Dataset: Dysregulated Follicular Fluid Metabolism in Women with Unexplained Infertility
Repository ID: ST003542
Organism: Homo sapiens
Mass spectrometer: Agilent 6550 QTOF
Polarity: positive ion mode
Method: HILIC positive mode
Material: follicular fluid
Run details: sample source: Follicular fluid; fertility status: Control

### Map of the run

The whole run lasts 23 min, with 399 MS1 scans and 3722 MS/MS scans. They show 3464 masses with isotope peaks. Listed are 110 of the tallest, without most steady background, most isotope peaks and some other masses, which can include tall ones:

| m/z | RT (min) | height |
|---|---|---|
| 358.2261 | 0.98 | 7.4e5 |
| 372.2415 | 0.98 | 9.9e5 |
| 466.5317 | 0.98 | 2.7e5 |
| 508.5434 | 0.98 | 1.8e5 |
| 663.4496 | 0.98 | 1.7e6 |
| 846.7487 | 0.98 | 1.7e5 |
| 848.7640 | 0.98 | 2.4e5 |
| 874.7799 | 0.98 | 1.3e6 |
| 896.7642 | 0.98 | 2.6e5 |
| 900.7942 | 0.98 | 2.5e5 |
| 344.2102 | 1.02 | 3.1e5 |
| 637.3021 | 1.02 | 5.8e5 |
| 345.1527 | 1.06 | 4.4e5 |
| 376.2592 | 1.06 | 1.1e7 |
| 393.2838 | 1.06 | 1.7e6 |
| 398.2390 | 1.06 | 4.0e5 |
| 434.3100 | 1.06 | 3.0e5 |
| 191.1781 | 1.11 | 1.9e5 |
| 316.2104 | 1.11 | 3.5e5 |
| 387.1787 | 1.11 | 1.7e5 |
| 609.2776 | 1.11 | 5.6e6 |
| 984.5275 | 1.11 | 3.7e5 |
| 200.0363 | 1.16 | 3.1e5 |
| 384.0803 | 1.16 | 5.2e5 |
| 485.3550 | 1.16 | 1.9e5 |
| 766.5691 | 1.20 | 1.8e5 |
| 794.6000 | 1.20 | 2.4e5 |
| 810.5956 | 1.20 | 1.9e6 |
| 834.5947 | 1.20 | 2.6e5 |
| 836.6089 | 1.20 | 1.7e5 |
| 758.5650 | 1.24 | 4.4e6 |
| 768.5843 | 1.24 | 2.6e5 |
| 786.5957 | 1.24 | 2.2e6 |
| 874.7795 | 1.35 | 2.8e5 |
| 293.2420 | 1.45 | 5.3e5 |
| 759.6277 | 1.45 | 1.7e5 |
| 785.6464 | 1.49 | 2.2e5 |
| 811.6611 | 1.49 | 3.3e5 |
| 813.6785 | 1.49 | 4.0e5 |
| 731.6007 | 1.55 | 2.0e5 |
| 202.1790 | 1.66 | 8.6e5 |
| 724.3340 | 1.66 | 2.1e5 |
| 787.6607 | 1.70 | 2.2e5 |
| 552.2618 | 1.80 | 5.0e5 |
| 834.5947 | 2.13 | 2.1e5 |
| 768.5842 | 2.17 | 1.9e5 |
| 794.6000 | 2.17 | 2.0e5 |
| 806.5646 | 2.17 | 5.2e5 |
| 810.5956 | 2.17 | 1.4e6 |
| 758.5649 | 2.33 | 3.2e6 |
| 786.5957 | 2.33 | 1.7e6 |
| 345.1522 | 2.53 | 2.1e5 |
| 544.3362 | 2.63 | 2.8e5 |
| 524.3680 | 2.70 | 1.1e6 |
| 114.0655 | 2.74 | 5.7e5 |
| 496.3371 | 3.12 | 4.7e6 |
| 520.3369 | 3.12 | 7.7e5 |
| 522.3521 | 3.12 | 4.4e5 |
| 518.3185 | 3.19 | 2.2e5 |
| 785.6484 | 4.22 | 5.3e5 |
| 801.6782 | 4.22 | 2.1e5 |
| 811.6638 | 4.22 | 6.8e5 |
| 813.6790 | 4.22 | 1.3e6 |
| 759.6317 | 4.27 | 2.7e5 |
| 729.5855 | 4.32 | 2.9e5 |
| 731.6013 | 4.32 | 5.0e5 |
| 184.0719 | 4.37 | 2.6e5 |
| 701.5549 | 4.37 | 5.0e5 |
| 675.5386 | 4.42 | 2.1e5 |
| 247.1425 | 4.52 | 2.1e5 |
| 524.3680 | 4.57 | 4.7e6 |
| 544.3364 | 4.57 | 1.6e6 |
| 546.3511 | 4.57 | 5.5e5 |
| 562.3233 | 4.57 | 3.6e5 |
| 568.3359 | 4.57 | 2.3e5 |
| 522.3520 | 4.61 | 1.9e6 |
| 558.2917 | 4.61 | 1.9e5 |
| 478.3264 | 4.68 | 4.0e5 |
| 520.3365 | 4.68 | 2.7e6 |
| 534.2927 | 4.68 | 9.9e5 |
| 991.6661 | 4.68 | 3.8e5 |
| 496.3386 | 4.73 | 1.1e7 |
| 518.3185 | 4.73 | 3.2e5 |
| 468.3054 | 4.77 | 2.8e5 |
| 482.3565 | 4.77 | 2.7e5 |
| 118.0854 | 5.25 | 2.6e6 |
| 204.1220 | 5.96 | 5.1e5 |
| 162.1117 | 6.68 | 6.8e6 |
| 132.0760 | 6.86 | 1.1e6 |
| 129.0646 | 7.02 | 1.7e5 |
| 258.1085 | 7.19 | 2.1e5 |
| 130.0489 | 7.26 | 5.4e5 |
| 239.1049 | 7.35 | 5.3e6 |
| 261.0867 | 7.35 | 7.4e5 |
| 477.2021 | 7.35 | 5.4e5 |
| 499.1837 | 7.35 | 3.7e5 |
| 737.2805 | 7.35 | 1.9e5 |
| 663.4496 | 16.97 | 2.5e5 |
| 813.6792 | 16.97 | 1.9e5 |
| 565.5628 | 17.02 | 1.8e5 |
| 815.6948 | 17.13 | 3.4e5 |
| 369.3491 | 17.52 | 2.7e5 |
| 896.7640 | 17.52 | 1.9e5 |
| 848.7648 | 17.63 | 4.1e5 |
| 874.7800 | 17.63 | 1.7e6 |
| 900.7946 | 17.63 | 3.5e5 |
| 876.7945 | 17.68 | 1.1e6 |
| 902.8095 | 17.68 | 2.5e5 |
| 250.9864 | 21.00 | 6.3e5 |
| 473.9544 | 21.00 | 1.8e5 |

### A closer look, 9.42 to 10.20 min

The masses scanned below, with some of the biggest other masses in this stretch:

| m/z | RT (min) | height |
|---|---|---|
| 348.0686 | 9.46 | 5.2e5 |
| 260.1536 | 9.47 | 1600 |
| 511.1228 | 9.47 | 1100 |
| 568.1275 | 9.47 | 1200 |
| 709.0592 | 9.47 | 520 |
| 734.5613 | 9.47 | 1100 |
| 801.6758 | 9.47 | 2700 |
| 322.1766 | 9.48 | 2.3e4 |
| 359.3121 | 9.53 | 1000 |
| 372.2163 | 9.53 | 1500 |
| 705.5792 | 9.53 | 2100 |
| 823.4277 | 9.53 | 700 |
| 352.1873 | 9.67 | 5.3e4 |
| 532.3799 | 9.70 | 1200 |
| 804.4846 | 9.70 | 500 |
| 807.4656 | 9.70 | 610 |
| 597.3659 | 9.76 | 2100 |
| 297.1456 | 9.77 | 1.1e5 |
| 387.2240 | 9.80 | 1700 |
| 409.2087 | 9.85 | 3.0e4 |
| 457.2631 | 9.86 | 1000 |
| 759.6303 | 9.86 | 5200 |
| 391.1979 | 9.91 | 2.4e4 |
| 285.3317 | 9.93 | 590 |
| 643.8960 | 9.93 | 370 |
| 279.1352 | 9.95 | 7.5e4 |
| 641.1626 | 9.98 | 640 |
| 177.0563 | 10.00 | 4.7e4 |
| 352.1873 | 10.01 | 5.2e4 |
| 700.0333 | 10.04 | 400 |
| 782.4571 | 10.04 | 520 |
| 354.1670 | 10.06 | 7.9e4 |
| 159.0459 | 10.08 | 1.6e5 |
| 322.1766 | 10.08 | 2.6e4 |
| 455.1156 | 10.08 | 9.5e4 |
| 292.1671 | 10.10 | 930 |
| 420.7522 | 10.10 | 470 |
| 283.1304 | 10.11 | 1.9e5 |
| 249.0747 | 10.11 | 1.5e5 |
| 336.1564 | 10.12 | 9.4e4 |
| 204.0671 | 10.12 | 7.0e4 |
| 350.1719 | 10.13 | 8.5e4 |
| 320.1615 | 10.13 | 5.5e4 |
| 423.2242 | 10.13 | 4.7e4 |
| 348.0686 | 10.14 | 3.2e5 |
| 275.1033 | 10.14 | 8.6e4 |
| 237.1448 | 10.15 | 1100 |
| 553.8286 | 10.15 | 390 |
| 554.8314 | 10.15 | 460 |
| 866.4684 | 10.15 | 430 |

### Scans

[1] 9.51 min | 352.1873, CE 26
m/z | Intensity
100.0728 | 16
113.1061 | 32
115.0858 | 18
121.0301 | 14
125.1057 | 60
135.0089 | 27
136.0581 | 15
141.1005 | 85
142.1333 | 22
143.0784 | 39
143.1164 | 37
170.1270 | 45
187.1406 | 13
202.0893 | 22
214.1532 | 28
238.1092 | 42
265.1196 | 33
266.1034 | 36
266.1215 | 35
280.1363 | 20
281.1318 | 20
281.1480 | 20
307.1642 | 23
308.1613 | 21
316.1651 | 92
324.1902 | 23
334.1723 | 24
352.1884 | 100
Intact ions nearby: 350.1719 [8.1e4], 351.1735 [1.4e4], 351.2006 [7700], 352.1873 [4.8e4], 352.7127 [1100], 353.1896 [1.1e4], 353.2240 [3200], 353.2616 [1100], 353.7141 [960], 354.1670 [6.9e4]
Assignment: Losses from the precursor: 2 H2O to 316.1651. By mass alone: 170.1270 C8H16N3O+, 143.1164 C7H15N2O+, 115.0858 C5H11N2O+, 113.1061 C6H13N2+.

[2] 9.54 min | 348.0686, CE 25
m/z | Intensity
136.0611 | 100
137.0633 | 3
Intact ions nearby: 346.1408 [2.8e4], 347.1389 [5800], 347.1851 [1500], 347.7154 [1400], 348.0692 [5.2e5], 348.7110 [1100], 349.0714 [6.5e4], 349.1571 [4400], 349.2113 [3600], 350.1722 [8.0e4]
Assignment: Likely adenosine 5'-monophosphate, Nc1ncnc2c1ncn2C1OC(COP(=O)(O)O)C(O)C1O or a close isomer (C10H14N5O7P, [M+H]+).
Possible structures for C10H14N5O7P [M+H]+ (probability):
0.40 adenosine 5'-monophosphate, Nc1ncnc2c1ncn2C1OC(COP(=O)(O)O)C(O)C1O
0.60 none of these
Annotated peaks:
136.0611 C5H6N5+

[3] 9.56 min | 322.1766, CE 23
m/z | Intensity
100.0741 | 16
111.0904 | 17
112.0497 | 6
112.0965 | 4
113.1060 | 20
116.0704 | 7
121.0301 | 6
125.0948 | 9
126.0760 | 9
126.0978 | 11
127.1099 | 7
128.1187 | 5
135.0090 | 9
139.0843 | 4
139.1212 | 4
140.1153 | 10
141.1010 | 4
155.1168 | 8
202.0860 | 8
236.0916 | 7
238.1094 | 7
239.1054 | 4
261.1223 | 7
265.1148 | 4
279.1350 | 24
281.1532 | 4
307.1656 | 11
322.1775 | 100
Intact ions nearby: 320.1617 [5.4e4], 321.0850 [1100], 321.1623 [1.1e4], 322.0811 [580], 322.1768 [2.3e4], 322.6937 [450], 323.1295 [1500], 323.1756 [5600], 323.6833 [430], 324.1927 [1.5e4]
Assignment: Tentative formulas, best first: C13H28N3O4S+ 0.53. If right, neutral C13H27N3O4S, [M+H]+. Assuming C13H28N3O4S+: assigned product ions: 279.1350 C11H23N2O4S+, 238.1094 C9H20NO4S+, 155.1168 C8H15N2O+, 141.1010 C7H13N2O+, 139.1212 C8H15N2+, 127.1099 C8H15O+, 125.0948 C8H13O+, 121.0301 C4H9O2S+, 116.0704 C5H10NO2+, 113.1060 C6H13N2+, 112.0497 C4H6N3O+, 111.0904 C6H11N2+, 100.0741 C5H10NO+.

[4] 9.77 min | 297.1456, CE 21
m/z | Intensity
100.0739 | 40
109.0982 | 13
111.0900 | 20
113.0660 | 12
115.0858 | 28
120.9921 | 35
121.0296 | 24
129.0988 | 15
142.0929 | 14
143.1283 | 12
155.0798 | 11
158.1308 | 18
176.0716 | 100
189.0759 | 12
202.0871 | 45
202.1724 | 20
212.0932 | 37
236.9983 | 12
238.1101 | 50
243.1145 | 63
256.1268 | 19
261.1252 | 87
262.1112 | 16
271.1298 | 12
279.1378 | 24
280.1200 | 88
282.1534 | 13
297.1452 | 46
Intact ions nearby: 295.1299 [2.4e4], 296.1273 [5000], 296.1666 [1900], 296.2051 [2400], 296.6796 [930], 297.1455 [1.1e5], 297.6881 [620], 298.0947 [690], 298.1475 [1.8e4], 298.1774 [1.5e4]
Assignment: Losses from the precursor: NH3 to 280.1200, 2 H2O to 261.1252, 3 H2O to 243.1145. By mass alone: 143.1283 C6H15N4+, 115.0858 C5H11N2O+.

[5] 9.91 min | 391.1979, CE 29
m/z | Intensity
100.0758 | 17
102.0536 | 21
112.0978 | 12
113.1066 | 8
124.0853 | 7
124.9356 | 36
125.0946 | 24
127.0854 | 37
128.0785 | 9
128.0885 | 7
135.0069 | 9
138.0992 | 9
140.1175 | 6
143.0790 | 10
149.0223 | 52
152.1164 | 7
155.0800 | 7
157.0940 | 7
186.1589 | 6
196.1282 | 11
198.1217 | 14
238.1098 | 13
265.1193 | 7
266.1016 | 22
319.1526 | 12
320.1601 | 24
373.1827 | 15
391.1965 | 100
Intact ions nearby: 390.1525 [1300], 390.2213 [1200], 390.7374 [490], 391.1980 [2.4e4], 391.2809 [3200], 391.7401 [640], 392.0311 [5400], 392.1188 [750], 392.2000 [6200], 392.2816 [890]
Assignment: By mass alone: 155.0800 C7H11N2O2+, 140.1175 C7H14N3+, 127.0854 C6H11N2O+, 125.0946 C8H13O+, 113.1066 C6H13N2+, 102.0536 C4H8NO2+.

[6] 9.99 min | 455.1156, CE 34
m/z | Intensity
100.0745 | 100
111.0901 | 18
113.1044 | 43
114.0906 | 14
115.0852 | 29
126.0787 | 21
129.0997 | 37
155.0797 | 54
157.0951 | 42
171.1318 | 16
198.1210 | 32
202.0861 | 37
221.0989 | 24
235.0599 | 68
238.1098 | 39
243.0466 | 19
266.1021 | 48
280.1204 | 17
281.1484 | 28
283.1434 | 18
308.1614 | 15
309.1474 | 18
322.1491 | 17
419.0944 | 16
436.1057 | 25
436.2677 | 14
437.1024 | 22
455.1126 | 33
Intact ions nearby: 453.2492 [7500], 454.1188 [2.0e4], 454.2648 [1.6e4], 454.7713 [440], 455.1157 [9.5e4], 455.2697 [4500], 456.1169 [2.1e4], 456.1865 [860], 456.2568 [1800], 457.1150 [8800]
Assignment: Losses from the precursor: 2 H2O to 419.0944. By mass alone: 115.0852 C5H11N2O+, 114.0906 C6H12NO+, 100.0745 C5H10NO+.

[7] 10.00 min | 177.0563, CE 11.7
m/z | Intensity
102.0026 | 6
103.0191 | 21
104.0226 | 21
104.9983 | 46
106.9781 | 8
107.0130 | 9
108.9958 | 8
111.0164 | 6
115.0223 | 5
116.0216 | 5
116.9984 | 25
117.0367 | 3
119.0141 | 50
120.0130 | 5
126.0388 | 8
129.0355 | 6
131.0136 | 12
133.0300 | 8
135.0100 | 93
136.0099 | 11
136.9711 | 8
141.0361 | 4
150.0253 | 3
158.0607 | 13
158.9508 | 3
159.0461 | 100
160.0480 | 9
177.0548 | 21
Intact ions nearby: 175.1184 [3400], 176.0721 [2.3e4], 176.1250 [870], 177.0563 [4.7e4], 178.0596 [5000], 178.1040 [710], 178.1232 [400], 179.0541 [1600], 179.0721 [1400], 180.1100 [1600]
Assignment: Reads as aluminium adduct ion (AlC5H12NO4+).

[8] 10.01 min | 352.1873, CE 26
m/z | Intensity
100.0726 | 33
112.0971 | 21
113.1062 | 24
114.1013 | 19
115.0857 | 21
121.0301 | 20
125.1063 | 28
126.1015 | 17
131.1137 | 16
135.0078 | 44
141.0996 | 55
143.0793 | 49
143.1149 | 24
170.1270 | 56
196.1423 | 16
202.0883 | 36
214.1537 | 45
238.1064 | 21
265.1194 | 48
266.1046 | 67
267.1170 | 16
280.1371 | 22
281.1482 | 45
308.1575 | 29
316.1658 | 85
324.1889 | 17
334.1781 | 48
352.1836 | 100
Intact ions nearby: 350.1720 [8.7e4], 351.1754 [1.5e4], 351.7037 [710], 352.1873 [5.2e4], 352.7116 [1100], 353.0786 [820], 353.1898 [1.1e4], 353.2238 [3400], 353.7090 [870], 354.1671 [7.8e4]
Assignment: Losses from the precursor: 2 H2O to 316.1658. By mass alone: 170.1270 C8H16N3O+, 126.1015 C6H12N3+, 125.1063 C7H13N2+, 115.0857 C5H11N2O+, 114.1013 C5H12N3+, 113.1062 C6H13N2+.

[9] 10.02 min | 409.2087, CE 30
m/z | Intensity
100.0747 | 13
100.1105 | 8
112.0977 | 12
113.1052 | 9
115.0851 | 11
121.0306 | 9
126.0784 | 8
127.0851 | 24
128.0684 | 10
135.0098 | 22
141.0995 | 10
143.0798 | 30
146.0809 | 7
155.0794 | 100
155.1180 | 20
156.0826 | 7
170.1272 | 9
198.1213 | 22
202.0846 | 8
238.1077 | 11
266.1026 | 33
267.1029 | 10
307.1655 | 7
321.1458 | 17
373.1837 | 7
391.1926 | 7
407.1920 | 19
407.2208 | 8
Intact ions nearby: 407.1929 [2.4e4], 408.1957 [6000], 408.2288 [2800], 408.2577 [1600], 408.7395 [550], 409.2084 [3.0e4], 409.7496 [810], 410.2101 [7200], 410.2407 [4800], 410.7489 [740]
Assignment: By mass alone: 170.1272 C8H16N3O+, 127.0851 C6H11N2O+, 100.0747 C5H10NO+.

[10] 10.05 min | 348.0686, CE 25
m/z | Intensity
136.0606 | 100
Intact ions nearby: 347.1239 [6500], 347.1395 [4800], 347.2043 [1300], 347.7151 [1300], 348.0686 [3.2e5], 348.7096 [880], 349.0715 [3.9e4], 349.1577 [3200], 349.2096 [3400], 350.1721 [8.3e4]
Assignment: Tentative composition C10H15N5O7P+.
Possible structures for C10H14N5O7P [M+H]+ (probability):
0.28 2'-Adenylic acid, Nc1ncnc2c1ncn2C1OC(CO)C(O)C1OP(=O)(O)O
0.03 3'-AMP, Nc1ncnc2c1ncn2C1OC(CO)C(OP(=O)(O)O)C1O
0.03 adenosine 5'-monophosphate, Nc1ncnc2c1ncn2C1OC(COP(=O)(O)O)C(O)C1O
0.66 none of these
Annotated peaks:
136.0606 C5H6N5+

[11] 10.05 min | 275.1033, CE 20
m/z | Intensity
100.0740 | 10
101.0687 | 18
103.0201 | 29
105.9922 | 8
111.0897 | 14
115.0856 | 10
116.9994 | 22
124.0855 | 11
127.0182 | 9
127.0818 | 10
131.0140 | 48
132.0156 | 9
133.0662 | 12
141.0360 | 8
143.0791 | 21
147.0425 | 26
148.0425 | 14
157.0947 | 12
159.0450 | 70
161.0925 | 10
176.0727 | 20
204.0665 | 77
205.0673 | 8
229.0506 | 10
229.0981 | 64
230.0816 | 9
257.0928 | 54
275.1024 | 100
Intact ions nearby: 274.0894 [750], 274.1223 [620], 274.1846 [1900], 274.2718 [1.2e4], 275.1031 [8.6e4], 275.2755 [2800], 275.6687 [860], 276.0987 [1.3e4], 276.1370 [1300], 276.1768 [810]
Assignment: Losses from the precursor: H2O to 257.0928, CH3NO to 230.0816, CH2O2 to 229.0981. By mass alone: 115.0856 C5H11N2O+.

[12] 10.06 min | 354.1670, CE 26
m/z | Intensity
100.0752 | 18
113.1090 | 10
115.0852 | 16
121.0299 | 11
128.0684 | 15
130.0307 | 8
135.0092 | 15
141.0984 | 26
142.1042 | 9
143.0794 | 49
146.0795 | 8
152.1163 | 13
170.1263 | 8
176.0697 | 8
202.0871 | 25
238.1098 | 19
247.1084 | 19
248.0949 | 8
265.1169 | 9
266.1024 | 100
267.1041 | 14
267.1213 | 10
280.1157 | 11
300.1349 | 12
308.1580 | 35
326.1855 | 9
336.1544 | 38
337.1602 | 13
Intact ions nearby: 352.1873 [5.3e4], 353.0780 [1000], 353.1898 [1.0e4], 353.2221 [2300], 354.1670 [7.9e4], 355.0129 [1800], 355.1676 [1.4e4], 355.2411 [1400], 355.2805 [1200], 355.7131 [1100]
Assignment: Losses from the precursor: 3 H2O to 300.1349. By mass alone: 115.0852 C5H11N2O+, 100.0752 C5H10NO+.

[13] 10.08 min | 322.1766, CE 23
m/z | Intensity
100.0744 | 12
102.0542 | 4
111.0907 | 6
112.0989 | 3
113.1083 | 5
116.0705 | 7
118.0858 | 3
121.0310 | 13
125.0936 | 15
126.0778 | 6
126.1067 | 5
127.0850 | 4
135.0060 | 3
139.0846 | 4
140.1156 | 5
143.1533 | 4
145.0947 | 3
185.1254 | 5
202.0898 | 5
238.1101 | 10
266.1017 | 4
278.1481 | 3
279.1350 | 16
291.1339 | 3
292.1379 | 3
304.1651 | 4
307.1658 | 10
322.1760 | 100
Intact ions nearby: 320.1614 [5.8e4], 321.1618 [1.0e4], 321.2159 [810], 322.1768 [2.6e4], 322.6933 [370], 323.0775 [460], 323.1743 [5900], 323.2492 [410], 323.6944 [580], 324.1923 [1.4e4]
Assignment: Tentative formulas, best first: C13H28N3O4S+ 0.49. Losses from the precursor: H2O to 304.1651, CH5N to 291.1339. By mass alone: 143.1533 C8H19N2+, 111.0907 C6H11N2+, 102.0542 C4H8NO2+, 100.0744 C5H10NO+.

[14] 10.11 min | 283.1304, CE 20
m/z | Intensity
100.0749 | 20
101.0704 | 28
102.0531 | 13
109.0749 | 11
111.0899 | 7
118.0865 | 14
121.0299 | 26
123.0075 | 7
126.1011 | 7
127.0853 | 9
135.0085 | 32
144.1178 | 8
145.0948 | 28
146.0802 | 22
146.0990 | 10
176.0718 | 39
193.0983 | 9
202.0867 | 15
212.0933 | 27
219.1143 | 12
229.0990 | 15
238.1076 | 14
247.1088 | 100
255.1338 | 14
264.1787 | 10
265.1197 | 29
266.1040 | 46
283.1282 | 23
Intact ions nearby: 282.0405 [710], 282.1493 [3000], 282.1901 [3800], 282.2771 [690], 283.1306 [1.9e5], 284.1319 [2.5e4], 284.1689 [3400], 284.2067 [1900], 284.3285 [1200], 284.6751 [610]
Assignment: Likely formula C10H22N2O5S ([M+H]+, ion C10H23N2O5S+).
Annotated peaks:
100.0749 C5H10NO+
101.0704 C4H9N2O+
102.0531 C4H8NO2+
109.0749 C6H9N2+
111.0899 C6H11N2+
121.0299 C4H9O2S+
127.0853 C6H11N2O+
146.0802 C6H12NO3+
176.0718 C7H14NO2S+
193.0983 C7H17N2O2S+ loss of C3H6O3
212.0933 C7H18NO4S+ loss of C3H5NO
219.1143 C9H19N2O2S+ loss of CH2O2 + H2O
229.0990 C10H17N2O2S+ loss of 3 H2O
247.1088 C10H19N2O3S+ loss of 2 H2O
265.1197 C10H21N2O4S+ loss of H2O
266.1040 C10H20NO5S+ loss of NH3
283.1282 C10H23N2O5S+ precursor

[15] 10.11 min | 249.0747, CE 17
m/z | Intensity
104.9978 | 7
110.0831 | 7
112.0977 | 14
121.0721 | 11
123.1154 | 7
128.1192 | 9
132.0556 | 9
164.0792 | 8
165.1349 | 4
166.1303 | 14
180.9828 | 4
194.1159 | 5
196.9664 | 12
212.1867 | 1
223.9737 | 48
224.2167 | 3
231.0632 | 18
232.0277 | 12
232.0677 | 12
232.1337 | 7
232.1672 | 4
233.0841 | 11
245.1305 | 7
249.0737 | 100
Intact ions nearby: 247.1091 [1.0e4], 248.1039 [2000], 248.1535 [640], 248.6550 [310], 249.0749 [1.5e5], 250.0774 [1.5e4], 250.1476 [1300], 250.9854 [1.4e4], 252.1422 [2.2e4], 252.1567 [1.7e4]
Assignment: Losses from the precursor: H2O to 231.0632.

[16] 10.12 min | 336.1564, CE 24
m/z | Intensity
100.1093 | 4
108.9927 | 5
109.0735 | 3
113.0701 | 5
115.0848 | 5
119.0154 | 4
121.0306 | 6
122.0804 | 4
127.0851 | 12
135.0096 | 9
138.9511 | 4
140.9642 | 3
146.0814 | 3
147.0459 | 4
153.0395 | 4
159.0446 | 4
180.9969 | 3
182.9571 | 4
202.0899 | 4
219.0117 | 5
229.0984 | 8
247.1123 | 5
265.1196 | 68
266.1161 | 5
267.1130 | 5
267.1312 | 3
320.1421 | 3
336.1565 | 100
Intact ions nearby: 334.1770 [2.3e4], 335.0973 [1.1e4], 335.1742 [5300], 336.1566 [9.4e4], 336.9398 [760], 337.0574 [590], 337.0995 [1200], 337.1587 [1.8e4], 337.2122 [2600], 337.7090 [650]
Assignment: Tentative formulas, best first: C13H26N3O5S+ 0.27. By mass alone: 127.0851 C6H11N2O+, 122.0804 C4H12NO3+, 113.0701 C5H9N2O+.

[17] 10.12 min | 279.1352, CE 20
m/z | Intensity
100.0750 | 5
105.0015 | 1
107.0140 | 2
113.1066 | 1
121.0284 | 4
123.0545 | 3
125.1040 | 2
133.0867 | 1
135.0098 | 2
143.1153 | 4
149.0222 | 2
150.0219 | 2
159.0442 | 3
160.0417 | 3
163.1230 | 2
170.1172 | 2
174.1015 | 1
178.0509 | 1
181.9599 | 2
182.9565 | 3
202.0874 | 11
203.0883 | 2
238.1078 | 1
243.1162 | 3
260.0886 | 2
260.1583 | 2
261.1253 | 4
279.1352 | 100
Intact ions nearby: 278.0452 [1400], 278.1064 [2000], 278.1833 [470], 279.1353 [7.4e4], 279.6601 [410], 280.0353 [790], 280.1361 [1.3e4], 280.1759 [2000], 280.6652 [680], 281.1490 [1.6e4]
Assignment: Losses from the precursor: H2O to 261.1253. By mass alone: 174.1015 C10H12N3+, 113.1066 C6H13N2+, 100.0750 C5H10NO+.

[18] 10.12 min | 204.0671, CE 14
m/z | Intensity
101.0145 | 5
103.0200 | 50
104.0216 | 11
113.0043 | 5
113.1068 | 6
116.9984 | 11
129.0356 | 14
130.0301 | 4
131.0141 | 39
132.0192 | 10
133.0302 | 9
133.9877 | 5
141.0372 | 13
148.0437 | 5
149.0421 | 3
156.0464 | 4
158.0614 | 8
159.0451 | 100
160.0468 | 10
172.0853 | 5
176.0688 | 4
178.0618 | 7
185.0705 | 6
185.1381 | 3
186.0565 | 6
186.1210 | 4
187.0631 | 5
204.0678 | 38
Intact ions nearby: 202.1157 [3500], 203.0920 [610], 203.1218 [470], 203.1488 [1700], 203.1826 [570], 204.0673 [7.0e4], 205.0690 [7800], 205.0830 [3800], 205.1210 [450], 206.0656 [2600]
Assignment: Losses from the precursor: CH3NO to 159.0451, C2H5NO2 to 129.0356.

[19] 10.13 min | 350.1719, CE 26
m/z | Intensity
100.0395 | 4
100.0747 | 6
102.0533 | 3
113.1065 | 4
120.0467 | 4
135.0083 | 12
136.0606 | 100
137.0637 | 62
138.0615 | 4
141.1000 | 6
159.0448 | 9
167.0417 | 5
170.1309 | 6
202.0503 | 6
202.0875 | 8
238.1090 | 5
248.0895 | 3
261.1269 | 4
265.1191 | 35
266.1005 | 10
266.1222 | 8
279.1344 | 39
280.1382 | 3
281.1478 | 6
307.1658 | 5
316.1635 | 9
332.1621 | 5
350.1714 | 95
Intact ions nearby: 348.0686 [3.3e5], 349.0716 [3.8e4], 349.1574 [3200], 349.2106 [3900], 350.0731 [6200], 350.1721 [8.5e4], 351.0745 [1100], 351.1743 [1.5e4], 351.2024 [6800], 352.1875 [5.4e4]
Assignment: By mass alone: 136.0606 C5H6N5+, 100.0747 C5H10NO+.

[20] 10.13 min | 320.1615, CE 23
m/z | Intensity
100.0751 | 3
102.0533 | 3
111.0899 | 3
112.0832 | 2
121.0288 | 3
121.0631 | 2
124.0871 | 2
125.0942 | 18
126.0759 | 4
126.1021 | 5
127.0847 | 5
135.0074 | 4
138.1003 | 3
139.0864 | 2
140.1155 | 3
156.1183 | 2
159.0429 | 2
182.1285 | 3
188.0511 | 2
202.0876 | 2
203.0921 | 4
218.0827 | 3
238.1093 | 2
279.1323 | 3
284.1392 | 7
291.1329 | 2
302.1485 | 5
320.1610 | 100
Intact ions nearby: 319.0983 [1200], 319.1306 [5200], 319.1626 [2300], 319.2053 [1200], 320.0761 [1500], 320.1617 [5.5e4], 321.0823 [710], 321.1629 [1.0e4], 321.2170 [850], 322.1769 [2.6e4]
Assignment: By mass alone: 100.0751 C5H10NO+.

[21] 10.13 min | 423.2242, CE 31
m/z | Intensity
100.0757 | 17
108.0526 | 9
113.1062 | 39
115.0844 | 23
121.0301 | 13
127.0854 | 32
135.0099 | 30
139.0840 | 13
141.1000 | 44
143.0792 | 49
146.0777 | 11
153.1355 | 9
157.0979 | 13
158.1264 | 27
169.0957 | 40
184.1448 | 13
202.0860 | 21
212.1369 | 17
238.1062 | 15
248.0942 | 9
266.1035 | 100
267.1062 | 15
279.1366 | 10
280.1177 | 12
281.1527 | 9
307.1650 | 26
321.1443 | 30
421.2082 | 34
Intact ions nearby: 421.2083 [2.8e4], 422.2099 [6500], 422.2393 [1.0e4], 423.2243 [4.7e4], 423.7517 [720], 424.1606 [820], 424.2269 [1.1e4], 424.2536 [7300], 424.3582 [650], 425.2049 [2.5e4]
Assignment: By mass alone: 169.0957 C8H13N2O2+, 127.0854 C6H11N2O+, 113.1062 C6H13N2+.

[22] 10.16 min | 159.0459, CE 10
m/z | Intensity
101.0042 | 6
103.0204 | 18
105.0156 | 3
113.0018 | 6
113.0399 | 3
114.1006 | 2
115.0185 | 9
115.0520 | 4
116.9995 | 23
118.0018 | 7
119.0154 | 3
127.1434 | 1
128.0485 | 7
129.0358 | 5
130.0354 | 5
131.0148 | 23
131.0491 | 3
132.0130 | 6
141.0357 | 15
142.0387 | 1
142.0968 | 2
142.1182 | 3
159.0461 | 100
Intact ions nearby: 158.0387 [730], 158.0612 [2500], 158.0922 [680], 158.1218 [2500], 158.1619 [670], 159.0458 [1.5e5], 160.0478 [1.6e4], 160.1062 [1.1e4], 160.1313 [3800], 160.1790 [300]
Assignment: Tentative formulas, best first: C7H11O2S+ 0.59. Assuming C7H11O2S+: peaks explained: 141.0357 C7H9OS+, 131.0148 C5H7O2S+, 129.0358 C6H9OS+, 119.0154 C4H7O2S+, 116.9995 C4H5O2S+, 103.0204 C4H7OS+, 101.0042 C4H5OS+. Losses from the precursor: H2O to 141.0357, C2H4 to 131.0148, CH2O to 129.0358, C3H6 to 116.9995.

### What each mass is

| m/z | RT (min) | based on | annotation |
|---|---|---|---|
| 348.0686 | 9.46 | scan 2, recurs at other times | likely adenosine 5'-monophosphate or an isomer, C10H14N5O7P [M+H]+ (perhaps background, or a peak's tail) |
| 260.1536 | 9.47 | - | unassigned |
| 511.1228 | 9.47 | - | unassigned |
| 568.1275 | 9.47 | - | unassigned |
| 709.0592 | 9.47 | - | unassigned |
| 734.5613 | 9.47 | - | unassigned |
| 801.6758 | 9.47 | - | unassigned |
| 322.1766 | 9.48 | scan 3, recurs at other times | unassigned (perhaps background, or a peak's tail) |
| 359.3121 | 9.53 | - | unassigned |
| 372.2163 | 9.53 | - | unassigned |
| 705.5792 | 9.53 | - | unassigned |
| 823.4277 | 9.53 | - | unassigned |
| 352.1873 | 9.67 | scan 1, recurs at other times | unassigned (perhaps background, or a peak's tail) |
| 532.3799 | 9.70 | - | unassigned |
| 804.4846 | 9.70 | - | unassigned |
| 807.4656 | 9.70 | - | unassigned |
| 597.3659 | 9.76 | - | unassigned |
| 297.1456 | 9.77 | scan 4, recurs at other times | unassigned (perhaps background, or a peak's tail) |
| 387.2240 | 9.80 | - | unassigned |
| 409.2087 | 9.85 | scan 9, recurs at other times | unassigned (perhaps background, or a peak's tail) |
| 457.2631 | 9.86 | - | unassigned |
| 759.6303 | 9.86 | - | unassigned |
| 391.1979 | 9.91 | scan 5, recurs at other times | unassigned (perhaps background, or a peak's tail) |
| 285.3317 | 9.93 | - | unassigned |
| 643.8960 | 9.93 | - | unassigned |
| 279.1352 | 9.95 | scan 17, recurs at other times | unassigned (perhaps background, or a peak's tail) |
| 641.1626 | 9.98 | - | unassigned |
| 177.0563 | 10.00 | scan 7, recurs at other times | probably an aluminium adduct ion (perhaps background, or a peak's tail) |
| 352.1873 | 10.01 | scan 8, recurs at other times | unassigned (perhaps background, or a peak's tail) |
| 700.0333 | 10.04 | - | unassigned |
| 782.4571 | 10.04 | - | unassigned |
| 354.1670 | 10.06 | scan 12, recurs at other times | unassigned (perhaps background, or a peak's tail) |
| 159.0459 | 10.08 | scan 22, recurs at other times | unassigned (perhaps background, or a peak's tail) |
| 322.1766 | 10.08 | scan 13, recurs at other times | unassigned (perhaps background, or a peak's tail) |
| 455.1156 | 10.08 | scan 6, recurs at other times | unassigned (perhaps background, or a peak's tail) |
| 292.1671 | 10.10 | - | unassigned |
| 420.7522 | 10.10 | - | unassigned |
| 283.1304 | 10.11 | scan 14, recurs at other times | probably C10H22N2O5S [M+H]+ (perhaps background, or a peak's tail) |
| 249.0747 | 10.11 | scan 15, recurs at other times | unassigned (perhaps background, or a peak's tail) |
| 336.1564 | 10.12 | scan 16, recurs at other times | unassigned (perhaps background, or a peak's tail) |
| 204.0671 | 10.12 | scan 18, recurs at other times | unassigned (perhaps background, or a peak's tail) |
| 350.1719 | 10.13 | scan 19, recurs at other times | unassigned (perhaps background, or a peak's tail) |
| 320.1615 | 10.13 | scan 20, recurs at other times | unassigned (perhaps background, or a peak's tail) |
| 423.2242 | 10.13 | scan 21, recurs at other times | unassigned (perhaps background, or a peak's tail) |
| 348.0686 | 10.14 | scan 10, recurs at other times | tentatively C10H15N5O7P+ (perhaps background, or a peak's tail) |
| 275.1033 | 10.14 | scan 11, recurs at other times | unassigned (perhaps background, or a peak's tail) |
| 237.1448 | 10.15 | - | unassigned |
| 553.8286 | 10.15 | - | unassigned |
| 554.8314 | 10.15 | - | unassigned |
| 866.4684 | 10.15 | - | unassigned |